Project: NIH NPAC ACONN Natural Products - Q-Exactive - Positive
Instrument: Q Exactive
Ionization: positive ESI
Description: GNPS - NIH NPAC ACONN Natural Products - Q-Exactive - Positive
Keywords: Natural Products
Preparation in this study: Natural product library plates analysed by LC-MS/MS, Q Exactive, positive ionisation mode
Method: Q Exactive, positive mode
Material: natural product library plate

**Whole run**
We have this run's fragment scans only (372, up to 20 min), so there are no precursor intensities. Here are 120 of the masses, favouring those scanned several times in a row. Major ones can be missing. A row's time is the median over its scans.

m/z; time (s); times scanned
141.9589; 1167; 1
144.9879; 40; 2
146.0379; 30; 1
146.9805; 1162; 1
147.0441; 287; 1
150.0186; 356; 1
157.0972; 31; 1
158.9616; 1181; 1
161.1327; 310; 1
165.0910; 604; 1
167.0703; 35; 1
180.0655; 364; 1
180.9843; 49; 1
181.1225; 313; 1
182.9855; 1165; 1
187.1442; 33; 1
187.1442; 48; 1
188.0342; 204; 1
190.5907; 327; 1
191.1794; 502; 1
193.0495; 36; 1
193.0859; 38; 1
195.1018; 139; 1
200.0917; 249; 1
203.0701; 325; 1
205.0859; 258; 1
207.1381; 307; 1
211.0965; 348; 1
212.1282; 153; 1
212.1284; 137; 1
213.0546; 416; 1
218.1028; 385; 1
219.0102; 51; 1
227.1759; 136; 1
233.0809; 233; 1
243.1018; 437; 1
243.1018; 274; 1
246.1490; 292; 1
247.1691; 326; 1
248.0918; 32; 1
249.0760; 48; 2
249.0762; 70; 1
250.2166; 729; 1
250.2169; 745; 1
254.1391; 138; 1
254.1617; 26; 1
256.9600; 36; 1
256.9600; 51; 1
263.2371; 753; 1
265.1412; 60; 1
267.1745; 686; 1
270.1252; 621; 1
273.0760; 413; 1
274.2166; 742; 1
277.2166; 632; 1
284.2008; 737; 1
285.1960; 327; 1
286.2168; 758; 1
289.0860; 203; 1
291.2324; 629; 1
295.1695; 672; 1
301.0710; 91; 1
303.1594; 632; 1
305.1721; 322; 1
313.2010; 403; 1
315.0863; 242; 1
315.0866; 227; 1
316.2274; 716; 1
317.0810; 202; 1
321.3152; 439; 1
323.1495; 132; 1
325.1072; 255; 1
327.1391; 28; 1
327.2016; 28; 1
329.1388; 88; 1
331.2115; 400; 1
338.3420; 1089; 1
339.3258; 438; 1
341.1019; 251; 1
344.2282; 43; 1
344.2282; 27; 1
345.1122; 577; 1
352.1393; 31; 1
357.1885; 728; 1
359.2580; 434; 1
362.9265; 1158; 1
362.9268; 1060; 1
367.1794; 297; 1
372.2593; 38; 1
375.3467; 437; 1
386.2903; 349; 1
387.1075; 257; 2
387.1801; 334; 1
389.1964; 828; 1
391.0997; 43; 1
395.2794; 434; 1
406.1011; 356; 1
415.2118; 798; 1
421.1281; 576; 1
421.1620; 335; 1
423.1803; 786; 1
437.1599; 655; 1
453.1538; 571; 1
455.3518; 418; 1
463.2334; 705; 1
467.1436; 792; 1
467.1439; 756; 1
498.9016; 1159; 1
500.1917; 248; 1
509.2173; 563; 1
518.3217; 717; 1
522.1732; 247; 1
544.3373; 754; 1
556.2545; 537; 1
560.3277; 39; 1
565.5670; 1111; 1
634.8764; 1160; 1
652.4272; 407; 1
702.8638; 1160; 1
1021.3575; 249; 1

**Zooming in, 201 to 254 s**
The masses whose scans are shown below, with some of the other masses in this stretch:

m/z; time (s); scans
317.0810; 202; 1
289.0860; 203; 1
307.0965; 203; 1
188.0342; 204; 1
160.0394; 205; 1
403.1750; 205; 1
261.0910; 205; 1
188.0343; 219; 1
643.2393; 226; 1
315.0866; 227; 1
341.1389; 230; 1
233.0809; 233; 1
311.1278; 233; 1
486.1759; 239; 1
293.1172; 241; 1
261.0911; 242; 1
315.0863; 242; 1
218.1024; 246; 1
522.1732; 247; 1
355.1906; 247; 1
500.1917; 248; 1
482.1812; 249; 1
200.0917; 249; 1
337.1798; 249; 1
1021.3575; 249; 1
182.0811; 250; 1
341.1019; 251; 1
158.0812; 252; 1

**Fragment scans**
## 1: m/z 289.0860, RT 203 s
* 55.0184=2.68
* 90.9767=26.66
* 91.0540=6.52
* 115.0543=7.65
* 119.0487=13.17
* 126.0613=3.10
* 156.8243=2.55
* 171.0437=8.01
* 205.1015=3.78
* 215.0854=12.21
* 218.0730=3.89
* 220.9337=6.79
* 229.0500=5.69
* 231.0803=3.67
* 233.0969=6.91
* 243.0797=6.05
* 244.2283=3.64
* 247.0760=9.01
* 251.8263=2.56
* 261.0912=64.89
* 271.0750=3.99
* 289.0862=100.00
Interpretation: Composition C19H13O3+; not identified further.
Peak assignments: m/z 55.0184 C3H3O+; m/z 91.0540 C7H7+; m/z 115.0543 C9H7+; m/z 119.0487 C8H7O+; m/z 171.0437 C11H7O2+; m/z 205.1015 C16H13+; m/z 215.0854 C17H11+; m/z 231.0803 C17H11O+; m/z 233.0969 C17H13O+; m/z 243.0797 C18H11O+; m/z 247.0760 C17H11O2+; m/z 261.0912 C18H13O2+; m/z 271.0750 C19H11O2+; m/z 289.0862 C19H13O3+ precursor

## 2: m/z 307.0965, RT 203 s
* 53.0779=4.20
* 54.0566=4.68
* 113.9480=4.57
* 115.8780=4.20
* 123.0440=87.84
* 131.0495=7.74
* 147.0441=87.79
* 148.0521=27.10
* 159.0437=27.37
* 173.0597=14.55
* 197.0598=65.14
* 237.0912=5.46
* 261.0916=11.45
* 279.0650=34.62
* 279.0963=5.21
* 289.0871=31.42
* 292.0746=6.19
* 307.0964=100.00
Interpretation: Best ion formula, uncertain: C19H15O4+.
Peak assignments: m/z 123.0440 C7H7O2+; m/z 131.0495 C9H7O+; m/z 147.0441 C9H7O2+; m/z 148.0521 C9H8O2+•; m/z 159.0437 C10H7O2+; m/z 173.0597 C11H9O2+; m/z 197.0598 C13H9O2+; m/z 237.0912 C16H13O2+; m/z 261.0916 C18H13O2+; m/z 279.0650 C17H11O4+; m/z 307.0964 C19H15O4+ precursor

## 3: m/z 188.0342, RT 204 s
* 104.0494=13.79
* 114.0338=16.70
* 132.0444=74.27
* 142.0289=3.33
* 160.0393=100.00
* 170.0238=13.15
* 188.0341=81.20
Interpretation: Probably not a sample metabolite as such: calcium adduct ion, CaC4H10N3O3+.

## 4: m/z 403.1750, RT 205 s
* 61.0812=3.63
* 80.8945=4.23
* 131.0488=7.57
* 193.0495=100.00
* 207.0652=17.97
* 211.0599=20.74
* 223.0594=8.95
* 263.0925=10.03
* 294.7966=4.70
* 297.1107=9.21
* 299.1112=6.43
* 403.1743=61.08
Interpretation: Likely formula C22H26O7 ([M+H]+, ion C22H27O7+).
Peak assignments: m/z 131.0488 C9H7O+; m/z 193.0495 C10H9O4+; m/z 207.0652 C11H11O4+; m/z 211.0599 C10H11O5+; m/z 223.0594 C11H11O5+; m/z 403.1743 C22H27O7+ precursor
Possible structures for C22H26O7 [M+H]+ (probability): COc1cc(OC)c2c(c1CC(O)C(C)(O)CO)OC(c1ccccc1)CC2=O (in silico): 0.19; something else: 0.81

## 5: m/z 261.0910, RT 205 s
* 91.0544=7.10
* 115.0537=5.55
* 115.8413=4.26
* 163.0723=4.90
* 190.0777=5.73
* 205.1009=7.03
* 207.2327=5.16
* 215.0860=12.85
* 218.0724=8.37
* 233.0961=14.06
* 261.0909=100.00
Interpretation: Composition C18H13O2+; not identified further.
Peak assignments: m/z 91.0544 C7H7+; m/z 115.0537 C9H7+; m/z 190.0777 C15H10+•; m/z 205.1009 C16H13+; m/z 215.0860 C17H11+; m/z 218.0724 C16H10O+•; m/z 233.0961 C17H13O+; m/z 261.0909 C18H13O2+ precursor

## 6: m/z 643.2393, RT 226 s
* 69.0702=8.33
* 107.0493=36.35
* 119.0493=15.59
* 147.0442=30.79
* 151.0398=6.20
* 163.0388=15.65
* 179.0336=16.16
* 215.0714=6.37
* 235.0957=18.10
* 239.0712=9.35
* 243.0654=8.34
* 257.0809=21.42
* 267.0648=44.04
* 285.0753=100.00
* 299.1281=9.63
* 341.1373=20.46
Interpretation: Best ion formula, uncertain: C33H39O13+.
Peak assignments: m/z 69.0702 C5H9+; m/z 107.0493 C7H7O+; m/z 119.0493 C8H7O+; m/z 147.0442 C9H7O2+; m/z 151.0398 C8H7O3+; m/z 163.0388 C9H7O3+; m/z 179.0336 C9H7O4+; m/z 235.0957 C13H15O4+; m/z 239.0712 C15H11O3+; m/z 243.0654 C14H11O4+; m/z 257.0809 C15H13O4+; m/z 267.0648 C16H11O4+; m/z 285.0753 C16H13O5+; m/z 299.1281 C18H19O4+

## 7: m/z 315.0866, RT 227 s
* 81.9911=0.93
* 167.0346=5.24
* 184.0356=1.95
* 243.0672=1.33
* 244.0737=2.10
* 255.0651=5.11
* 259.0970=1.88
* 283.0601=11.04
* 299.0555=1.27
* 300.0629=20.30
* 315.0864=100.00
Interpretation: Formula C17H14O6, ion [M+H]+. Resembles Odoratin (COc1ccc(-c2coc3cc(O)c(OC)cc3c2=O)cc1O) but not peak for peak; possibly an isomer.
Peak assignments: m/z 167.0346 C8H7O4+; m/z 244.0737 C14H12O4+•; m/z 255.0651 C15H11O4+; m/z 259.0970 C15H15O4+; m/z 283.0601 C16H11O5+; m/z 299.0555 C16H11O6+; m/z 300.0629 C16H12O6+•; m/z 315.0864 C17H15O6+ precursor

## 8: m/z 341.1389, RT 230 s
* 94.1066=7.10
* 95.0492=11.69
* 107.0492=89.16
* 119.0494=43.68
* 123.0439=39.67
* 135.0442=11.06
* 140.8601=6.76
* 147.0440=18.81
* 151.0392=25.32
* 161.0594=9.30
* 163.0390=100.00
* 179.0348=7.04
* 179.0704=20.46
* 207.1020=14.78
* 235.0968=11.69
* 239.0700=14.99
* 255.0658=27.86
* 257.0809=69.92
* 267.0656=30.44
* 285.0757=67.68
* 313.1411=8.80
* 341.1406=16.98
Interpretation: Composition C20H21O5+; not identified further.
Peak assignments: m/z 95.0492 C6H7O+; m/z 107.0492 C7H7O+; m/z 119.0494 C8H7O+; m/z 123.0439 C7H7O2+; m/z 135.0442 C8H7O2+; m/z 147.0440 C9H7O2+; m/z 151.0392 C8H7O3+; m/z 161.0594 C10H9O2+; m/z 163.0390 C9H7O3+; m/z 179.0348 C9H7O4+; m/z 179.0704 C10H11O3+; m/z 207.1020 C12H15O3+; m/z 235.0968 C13H15O4+; m/z 239.0700 C15H11O3+; m/z 255.0658 C15H11O4+; m/z 257.0809 C15H13O4+; m/z 267.0656 C16H11O4+; m/z 285.0757 C16H13O5+; m/z 341.1406 C20H21O5+ precursor

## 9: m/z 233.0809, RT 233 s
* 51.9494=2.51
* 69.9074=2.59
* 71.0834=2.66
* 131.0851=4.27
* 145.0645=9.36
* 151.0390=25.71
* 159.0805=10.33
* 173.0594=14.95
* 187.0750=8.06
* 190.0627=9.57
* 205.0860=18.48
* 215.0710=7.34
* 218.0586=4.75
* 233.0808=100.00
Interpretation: Likely formula C13H12O4 ([M+H]+, ion C13H13O4+).
Peak assignments: m/z 131.0851 C10H11+; m/z 145.0645 C10H9O+; m/z 151.0390 C8H7O3+; m/z 159.0805 C11H11O+; m/z 173.0594 C11H9O2+; m/z 187.0750 C12H11O2+; m/z 190.0627 C11H10O3+•; m/z 205.0860 C12H13O3+; m/z 215.0710 C13H11O3+; m/z 233.0808 C13H13O4+ precursor
Possible structures for C13H12O4 [M+H]+ (probability): 6-hydroxy-7-methoxy-2,3-dimethylnaphthalene-1,4-dione, COc1cc2c(cc1O)C(=O)C(C)=C(C)C2=O: 0.29; 5-hydroxy-7-methoxy-2,3-dimethylnaphthalene-1,4-dione, COc1cc(O)c2c(c1)C(=O)C(C)=C(C)C2=O: 0.09; CCC1=CC(=O)c2cc(OC)c(O)cc2C1=O (in silico): 0.04; COc1ccc2c(c1O)C(=O)C(C)=C(C)C2=O (in silico): 0.03; something else: 0.55

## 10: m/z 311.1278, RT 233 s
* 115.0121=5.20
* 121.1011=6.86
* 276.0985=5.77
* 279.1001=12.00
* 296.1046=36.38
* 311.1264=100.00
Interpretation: Likely formula C19H18O4 ([M+H]+, ion C19H19O4+).
Peak assignments: m/z 121.1011 C9H13+; m/z 296.1046 C18H16O4+•; m/z 311.1264 C19H19O4+ precursor
Possible structures for C19H18O4 [M+H]+ (probability): COc1ccc(-c2cc(OC)c3c(C)oc(C)c3c(=O)c2)cc1: 0.11; something else: 0.89

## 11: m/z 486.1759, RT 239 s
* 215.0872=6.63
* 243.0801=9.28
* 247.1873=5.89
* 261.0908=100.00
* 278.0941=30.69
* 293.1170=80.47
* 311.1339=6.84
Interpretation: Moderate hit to Echoside B, c1ccccc1-c1cc(OC2OC(C(=O)O)C(O)C(O)C2O)c(-c2ccccc2)c(O)c1OC; C25H24O9 as [M+NH4]+. The formula is firmer than the structure.
Peak assignments: m/z 243.0801 C18H11O+; m/z 261.0908 C18H13O2+; m/z 278.0941 C18H14O3+•; m/z 293.1170 C19H17O3+

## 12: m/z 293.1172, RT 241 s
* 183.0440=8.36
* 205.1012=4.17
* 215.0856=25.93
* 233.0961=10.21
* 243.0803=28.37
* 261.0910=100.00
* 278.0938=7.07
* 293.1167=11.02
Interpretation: Composition C19H17O3+; not identified further.
Peak assignments: m/z 183.0440 C12H7O2+; m/z 205.1012 C16H13+; m/z 215.0856 C17H11+; m/z 233.0961 C17H13O+; m/z 243.0803 C18H11O+; m/z 261.0910 C18H13O2+; m/z 293.1167 C19H17O3+ precursor

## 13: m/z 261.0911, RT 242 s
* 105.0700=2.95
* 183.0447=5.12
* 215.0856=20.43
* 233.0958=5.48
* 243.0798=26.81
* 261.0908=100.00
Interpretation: Composition C18H13O2+; not identified further.
Peak assignments: m/z 183.0447 C12H7O2+; m/z 215.0856 C17H11+; m/z 233.0958 C17H13O+; m/z 243.0798 C18H11O+; m/z 261.0908 C18H13O2+ precursor

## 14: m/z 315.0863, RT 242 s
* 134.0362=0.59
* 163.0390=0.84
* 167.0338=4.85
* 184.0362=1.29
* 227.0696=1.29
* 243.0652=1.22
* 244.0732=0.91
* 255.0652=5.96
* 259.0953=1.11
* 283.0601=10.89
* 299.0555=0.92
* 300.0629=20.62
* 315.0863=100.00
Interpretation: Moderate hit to Odoratin, COc1ccc(-c2coc3cc(O)c(OC)cc3c2=O)cc1O; C17H14O6 as [M+H]+. The formula is firmer than the structure.
Peak assignments: m/z 163.0390 C9H7O3+; m/z 167.0338 C8H7O4+; m/z 227.0696 C14H11O3+; m/z 243.0652 C14H11O4+; m/z 255.0652 C15H11O4+; m/z 283.0601 C16H11O5+; m/z 299.0555 C16H11O6+; m/z 300.0629 C16H12O6+•; m/z 315.0863 C17H15O6+ precursor

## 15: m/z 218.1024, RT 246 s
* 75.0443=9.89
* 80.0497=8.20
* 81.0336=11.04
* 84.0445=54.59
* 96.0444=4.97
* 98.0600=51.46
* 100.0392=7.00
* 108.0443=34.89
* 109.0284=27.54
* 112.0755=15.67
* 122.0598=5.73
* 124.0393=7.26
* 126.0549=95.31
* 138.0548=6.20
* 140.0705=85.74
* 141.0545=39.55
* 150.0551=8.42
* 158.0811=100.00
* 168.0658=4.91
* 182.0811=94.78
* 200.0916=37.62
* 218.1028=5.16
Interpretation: Composition C9H16NO5+; not identified further.
Peak assignments: m/z 75.0443 C3H7O2+; m/z 80.0497 C5H6N+; m/z 81.0336 C5H5O+; m/z 84.0445 C4H6NO+; m/z 96.0444 C5H6NO+; m/z 98.0600 C5H8NO+; m/z 100.0392 C4H6NO2+; m/z 108.0443 C6H6NO+; m/z 109.0284 C6H5O2+; m/z 112.0755 C6H10NO+; m/z 122.0598 C7H8NO+; m/z 124.0393 C6H6NO2+; m/z 126.0549 C6H8NO2+; m/z 138.0548 C7H8NO2+; m/z 140.0705 C7H10NO2+; m/z 141.0545 C7H9O3+; m/z 150.0551 C8H8NO2+; m/z 158.0811 C7H12NO3+; m/z 168.0658 C8H10NO3+; m/z 182.0811 C9H12NO3+; m/z 200.0916 C9H14NO4+; m/z 218.1028 C9H16NO5+ precursor

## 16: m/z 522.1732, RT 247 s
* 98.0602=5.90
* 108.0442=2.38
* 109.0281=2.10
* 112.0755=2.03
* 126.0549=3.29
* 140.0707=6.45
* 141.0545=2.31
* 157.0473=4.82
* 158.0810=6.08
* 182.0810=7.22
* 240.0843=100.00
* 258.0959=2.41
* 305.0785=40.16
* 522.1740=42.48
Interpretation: [M+Na]+ of C26H29NO9; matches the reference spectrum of COCC1OC(OC2OC(=O)C(C(O)c3ccccc3)=C2c2ccccc2)C(NC(C)=O)C(O)C1O.
Peak assignments: m/z 98.0602 C5H8NO+; m/z 108.0442 C6H6NO+; m/z 109.0281 C6H5O2+; m/z 112.0755 C6H10NO+; m/z 126.0549 C6H8NO2+; m/z 140.0707 C7H10NO2+; m/z 141.0545 C7H9O3+; m/z 157.0473 C5H10NaO4+; m/z 158.0810 C7H12NO3+; m/z 182.0810 C9H12NO3+; m/z 240.0843 C9H15NNaO5+; m/z 305.0785 C17H14NaO4+; m/z 522.1740 C26H29NNaO9+ precursor

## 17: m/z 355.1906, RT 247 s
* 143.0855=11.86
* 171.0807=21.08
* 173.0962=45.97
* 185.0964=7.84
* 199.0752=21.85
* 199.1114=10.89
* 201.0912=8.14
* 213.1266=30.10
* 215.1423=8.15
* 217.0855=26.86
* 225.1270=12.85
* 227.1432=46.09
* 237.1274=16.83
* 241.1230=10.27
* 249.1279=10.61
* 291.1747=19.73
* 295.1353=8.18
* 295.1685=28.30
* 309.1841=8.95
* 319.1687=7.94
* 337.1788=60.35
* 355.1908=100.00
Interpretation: Composition C22H27O4+; not identified further.
Peak assignments: m/z 143.0855 C11H11+; m/z 171.0807 C12H11O+; m/z 173.0962 C12H13O+; m/z 185.0964 C13H13O+; m/z 199.0752 C13H11O2+; m/z 199.1114 C14H15O+; m/z 201.0912 C13H13O2+; m/z 213.1266 C15H17O+; m/z 215.1423 C15H19O+; m/z 217.0855 C13H13O3+; m/z 225.1270 C16H17O+; m/z 227.1432 C16H19O+; m/z 237.1274 C17H17O+; m/z 241.1230 C16H17O2+; m/z 249.1279 C18H17O+; m/z 291.1747 C21H23O+; m/z 295.1685 C20H23O2+; m/z 309.1841 C21H25O2+; m/z 319.1687 C22H23O2+; m/z 355.1908 C22H27O4+ precursor
Possible structures for C22H26O4 [M+H]+ (probability): CC(C=CC1(O)C(C)=C(Cc2ccccc2)C(=O)CC1(C)C)=CC(=O)O: 0.42; C=CC1Cc2cc(OC)ccc2C2CCC3C(CC4OC(=O)CC43O)C12: 0.06; something else: 0.52

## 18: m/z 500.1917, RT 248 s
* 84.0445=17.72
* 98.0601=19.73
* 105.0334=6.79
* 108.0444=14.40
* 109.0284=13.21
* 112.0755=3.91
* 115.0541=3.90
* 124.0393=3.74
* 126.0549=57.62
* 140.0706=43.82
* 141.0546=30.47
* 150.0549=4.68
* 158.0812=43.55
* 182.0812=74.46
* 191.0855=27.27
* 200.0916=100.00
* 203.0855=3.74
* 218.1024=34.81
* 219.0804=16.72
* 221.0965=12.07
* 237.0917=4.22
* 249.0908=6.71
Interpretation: Comes out with scan 16, and the two masses fit one molecule, C26H29NO9, as [M+Na]+ there and [M+H]+ here. Level 2: C26H29NO9 | [M+H]+ | COCC1OC(OC2OC(=O)C(C(O)c3ccccc3)=C2c2ccccc2)C(NC(C)=O)C(O)C1O.
Peak assignments: m/z 84.0445 C4H6NO+; m/z 98.0601 C5H8NO+; m/z 105.0334 C7H5O+; m/z 108.0444 C6H6NO+; m/z 109.0284 C6H5O2+; m/z 112.0755 C6H10NO+; m/z 115.0541 C9H7+; m/z 124.0393 C6H6NO2+; m/z 126.0549 C6H8NO2+; m/z 140.0706 C7H10NO2+; m/z 141.0546 C7H9O3+; m/z 150.0549 C8H8NO2+; m/z 158.0812 C7H12NO3+; m/z 182.0812 C9H12NO3+; m/z 191.0855 C15H11+; m/z 200.0916 C9H14NO4+; m/z 203.0855 C16H11+; m/z 218.1024 C9H16NO5+ (piece *C1OC(COC)C(O)C(O)C1NC(C)=O); m/z 219.0804 C16H11O+; m/z 221.0965 C16H13O+; m/z 237.0917 C16H13O2+; m/z 249.0908 C17H13O2+

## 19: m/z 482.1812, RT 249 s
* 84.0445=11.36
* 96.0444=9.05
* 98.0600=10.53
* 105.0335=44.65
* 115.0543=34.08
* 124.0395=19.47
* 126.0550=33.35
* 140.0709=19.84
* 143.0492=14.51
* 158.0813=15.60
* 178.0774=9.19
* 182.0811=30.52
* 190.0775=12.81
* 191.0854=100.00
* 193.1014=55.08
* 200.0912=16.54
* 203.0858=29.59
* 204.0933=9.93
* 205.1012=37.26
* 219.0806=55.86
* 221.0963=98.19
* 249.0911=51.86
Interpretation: Composition C26H28NO8+; not identified further. This ion alone may not settle the call.
Peak assignments: m/z 84.0445 C4H6NO+; m/z 96.0444 C5H6NO+; m/z 98.0600 C5H8NO+; m/z 105.0335 C7H5O+; m/z 115.0543 C9H7+; m/z 124.0395 C6H6NO2+; m/z 126.0550 C6H8NO2+; m/z 140.0709 C7H10NO2+; m/z 143.0492 C10H7O+; m/z 158.0813 C7H12NO3+; m/z 182.0811 C9H12NO3+; m/z 190.0775 C15H10+•; m/z 191.0854 C15H11+; m/z 193.1014 C15H13+; m/z 200.0912 C9H14NO4+; m/z 203.0858 C16H11+; m/z 205.1012 C16H13+; m/z 219.0806 C16H11O+; m/z 221.0963 C16H13O+; m/z 249.0911 C17H13O2+

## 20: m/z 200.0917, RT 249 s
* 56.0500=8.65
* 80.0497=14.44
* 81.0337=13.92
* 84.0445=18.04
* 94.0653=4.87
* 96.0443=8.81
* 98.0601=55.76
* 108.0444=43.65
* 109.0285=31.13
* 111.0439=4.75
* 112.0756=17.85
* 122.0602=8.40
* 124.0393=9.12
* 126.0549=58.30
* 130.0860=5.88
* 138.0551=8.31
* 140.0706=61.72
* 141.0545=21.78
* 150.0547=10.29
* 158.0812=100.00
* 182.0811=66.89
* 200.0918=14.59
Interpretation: Composition C9H14NO4+; not identified further.
Peak assignments: m/z 56.0500 C3H6N+; m/z 80.0497 C5H6N+; m/z 81.0337 C5H5O+; m/z 84.0445 C4H6NO+; m/z 94.0653 C6H8N+; m/z 96.0443 C5H6NO+; m/z 98.0601 C5H8NO+; m/z 108.0444 C6H6NO+; m/z 109.0285 C6H5O2+; m/z 111.0439 C6H7O2+; m/z 112.0756 C6H10NO+; m/z 122.0602 C7H8NO+; m/z 124.0393 C6H6NO2+; m/z 126.0549 C6H8NO2+; m/z 130.0860 C6H12NO2+; m/z 138.0551 C7H8NO2+; m/z 140.0706 C7H10NO2+; m/z 141.0545 C7H9O3+; m/z 150.0547 C8H8NO2+; m/z 158.0812 C7H12NO3+; m/z 182.0811 C9H12NO3+; m/z 200.0918 C9H14NO4+ precursor

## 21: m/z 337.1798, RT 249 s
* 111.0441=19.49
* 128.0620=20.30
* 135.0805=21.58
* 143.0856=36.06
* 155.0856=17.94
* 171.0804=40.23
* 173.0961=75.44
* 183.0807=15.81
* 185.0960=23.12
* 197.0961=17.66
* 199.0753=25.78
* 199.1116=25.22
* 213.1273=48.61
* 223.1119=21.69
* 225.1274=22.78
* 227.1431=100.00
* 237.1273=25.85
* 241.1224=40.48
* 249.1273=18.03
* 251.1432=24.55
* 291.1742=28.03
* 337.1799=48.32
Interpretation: Composition C22H25O3+; not identified further.
Peak assignments: m/z 111.0441 C6H7O2+; m/z 128.0620 C10H8+•; m/z 135.0805 C9H11O+; m/z 143.0856 C11H11+; m/z 155.0856 C12H11+; m/z 171.0804 C12H11O+; m/z 173.0961 C12H13O+; m/z 183.0807 C13H11O+; m/z 185.0960 C13H13O+; m/z 197.0961 C14H13O+; m/z 199.0753 C13H11O2+; m/z 199.1116 C14H15O+; m/z 213.1273 C15H17O+; m/z 223.1119 C16H15O+; m/z 225.1274 C16H17O+; m/z 227.1431 C16H19O+; m/z 237.1273 C17H17O+; m/z 241.1224 C16H17O2+; m/z 249.1273 C18H17O+; m/z 251.1432 C18H19O+; m/z 291.1742 C21H23O+; m/z 337.1799 C22H25O3+ precursor

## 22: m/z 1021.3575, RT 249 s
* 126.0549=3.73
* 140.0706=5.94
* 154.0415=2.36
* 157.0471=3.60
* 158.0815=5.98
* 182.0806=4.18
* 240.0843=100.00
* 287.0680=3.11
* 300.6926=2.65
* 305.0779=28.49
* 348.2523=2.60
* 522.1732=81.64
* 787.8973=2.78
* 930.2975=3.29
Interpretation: Appears at about the same time as scan 16, and together they fit one molecule, C26H29NO9, as [M+Na]+ there and [2M+Na]+ here. The ion is then C52H58N2NaO18+.
Peak assignments: m/z 140.0706 C7H10NO2+; m/z 158.0815 C7H12NO3+; m/z 182.0806 C9H12NO3+; m/z 240.0843 C9H15NNaO5+; m/z 305.0779 C17H14NaO4+

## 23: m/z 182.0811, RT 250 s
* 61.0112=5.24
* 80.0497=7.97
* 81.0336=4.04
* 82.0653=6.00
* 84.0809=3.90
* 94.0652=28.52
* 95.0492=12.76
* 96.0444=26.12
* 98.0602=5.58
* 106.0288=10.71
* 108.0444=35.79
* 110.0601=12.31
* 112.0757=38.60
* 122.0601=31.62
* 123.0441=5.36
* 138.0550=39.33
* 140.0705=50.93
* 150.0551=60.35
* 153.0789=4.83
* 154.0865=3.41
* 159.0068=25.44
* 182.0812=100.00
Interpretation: Composition C9H12NO3+; not identified further.
Peak assignments: m/z 80.0497 C5H6N+; m/z 81.0336 C5H5O+; m/z 82.0653 C5H8N+; m/z 84.0809 C5H10N+; m/z 94.0652 C6H8N+; m/z 95.0492 C6H7O+; m/z 96.0444 C5H6NO+; m/z 98.0602 C5H8NO+; m/z 106.0288 C6H4NO+; m/z 108.0444 C6H6NO+; m/z 110.0601 C6H8NO+; m/z 112.0757 C6H10NO+; m/z 122.0601 C7H8NO+; m/z 123.0441 C7H7O2+; m/z 138.0550 C7H8NO2+; m/z 140.0705 C7H10NO2+; m/z 150.0551 C8H8NO2+; m/z 154.0865 C8H12NO2+; m/z 182.0812 C9H12NO3+ precursor

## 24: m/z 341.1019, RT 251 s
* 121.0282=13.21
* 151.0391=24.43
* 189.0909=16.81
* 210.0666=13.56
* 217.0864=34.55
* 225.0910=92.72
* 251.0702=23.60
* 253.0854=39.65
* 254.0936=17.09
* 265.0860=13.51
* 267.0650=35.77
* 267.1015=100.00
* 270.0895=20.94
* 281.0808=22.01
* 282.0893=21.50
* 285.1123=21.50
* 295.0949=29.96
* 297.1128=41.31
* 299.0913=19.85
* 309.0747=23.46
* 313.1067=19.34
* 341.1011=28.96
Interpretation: Composition C19H17O6+; not identified further.
Peak assignments: m/z 121.0282 C7H5O2+; m/z 151.0391 C8H7O3+; m/z 189.0909 C12H13O2+; m/z 210.0666 C14H10O2+•; m/z 217.0864 C13H13O3+; m/z 225.0910 C15H13O2+; m/z 251.0702 C16H11O3+; m/z 253.0854 C16H13O3+; m/z 254.0936 C16H14O3+•; m/z 265.0860 C17H13O3+; m/z 267.0650 C16H11O4+; m/z 267.1015 C17H15O3+; m/z 270.0895 C16H14O4+•; m/z 281.0808 C17H13O4+; m/z 282.0893 C17H14O4+•; m/z 285.1123 C17H17O4+; m/z 297.1128 C18H17O4+; m/z 299.0913 C17H15O5+; m/z 313.1067 C18H17O5+; m/z 341.1011 C19H17O6+ precursor

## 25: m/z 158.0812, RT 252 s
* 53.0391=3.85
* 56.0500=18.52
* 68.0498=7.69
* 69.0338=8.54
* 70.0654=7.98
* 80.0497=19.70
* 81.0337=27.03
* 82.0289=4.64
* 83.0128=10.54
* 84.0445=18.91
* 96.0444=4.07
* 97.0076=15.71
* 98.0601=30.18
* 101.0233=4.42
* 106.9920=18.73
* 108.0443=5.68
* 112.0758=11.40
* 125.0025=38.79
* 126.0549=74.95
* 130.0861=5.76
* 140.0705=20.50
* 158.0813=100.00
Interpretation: Composition C7H12NO3+; not identified further. Possibly formed in the source.
Peak assignments: m/z 53.0391 C4H5+; m/z 56.0500 C3H6N+; m/z 68.0498 C4H6N+; m/z 69.0338 C4H5O+; m/z 70.0654 C4H8N+; m/z 80.0497 C5H6N+; m/z 81.0337 C5H5O+; m/z 82.0289 C4H4NO+; m/z 83.0128 C4H3O2+; m/z 84.0445 C4H6NO+; m/z 96.0444 C5H6NO+; m/z 98.0601 C5H8NO+; m/z 101.0233 C4H5O3+; m/z 108.0443 C6H6NO+; m/z 112.0758 C6H10NO+; m/z 126.0549 C6H8NO2+; m/z 130.0861 C6H12NO2+; m/z 140.0705 C7H10NO2+; m/z 158.0813 C7H12NO3+ precursor

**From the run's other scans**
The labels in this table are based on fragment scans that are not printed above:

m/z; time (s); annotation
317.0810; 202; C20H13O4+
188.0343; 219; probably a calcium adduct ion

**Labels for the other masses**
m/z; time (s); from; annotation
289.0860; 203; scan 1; C19H13O3+
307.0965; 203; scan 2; tentatively C19H15O4+
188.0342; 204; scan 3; probably a calcium adduct ion
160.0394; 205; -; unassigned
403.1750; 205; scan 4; probably C22H26O7 [M+H]+
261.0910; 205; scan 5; C18H13O2+
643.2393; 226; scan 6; tentatively C33H39O13+
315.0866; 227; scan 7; tentatively Odoratin or an isomer, C17H14O6 [M+H]+
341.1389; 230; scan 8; C20H21O5+
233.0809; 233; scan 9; probably C13H12O4 [M+H]+
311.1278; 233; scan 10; probably C19H18O4 [M+H]+
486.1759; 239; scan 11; tentatively Echoside B or an isomer, C25H24O9 [M+NH4]+
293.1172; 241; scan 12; C19H17O3+
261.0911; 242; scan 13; C18H13O2+
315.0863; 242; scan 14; tentatively Odoratin or an isomer, C17H14O6 [M+H]+
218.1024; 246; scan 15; C9H16NO5+
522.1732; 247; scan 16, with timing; probably [M+Na]+ of the molecule that gives 500.1917 (C26H29NO9)
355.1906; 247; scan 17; C22H27O4+
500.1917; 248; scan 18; putatively COCC1OC(OC2OC(=O)C(C(O)c3ccccc3)=C2c2ccccc2)C(NC(C)=O)C(O)C1O, C26H29NO9 [M+H]+
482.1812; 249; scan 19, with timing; probably [M+H-H2O]+ of the molecule that gives 500.1917 (C26H29NO9)
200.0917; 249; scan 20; C9H14NO4+
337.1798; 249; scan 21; C22H25O3+
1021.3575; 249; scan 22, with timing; probably [2M+Na]+ of the molecule that gives 500.1917 (C26H29NO9)
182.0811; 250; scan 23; C9H12NO3+
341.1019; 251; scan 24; C19H17O6+
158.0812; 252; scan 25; C7H12NO3+

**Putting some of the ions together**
- At 248 s, 4 masses probably come from one molecule, putatively COCC1OC(OC2OC(=O)C(C(O)c3ccccc3)=C2c2ccccc2)C(NC(C)=O)C(O)C1O (C26H29NO9): 500.1917 [M+H]+, 522.1732 [M+Na]+, 482.1812 [M+H-H2O]+ and 1021.3575 [2M+Na]+.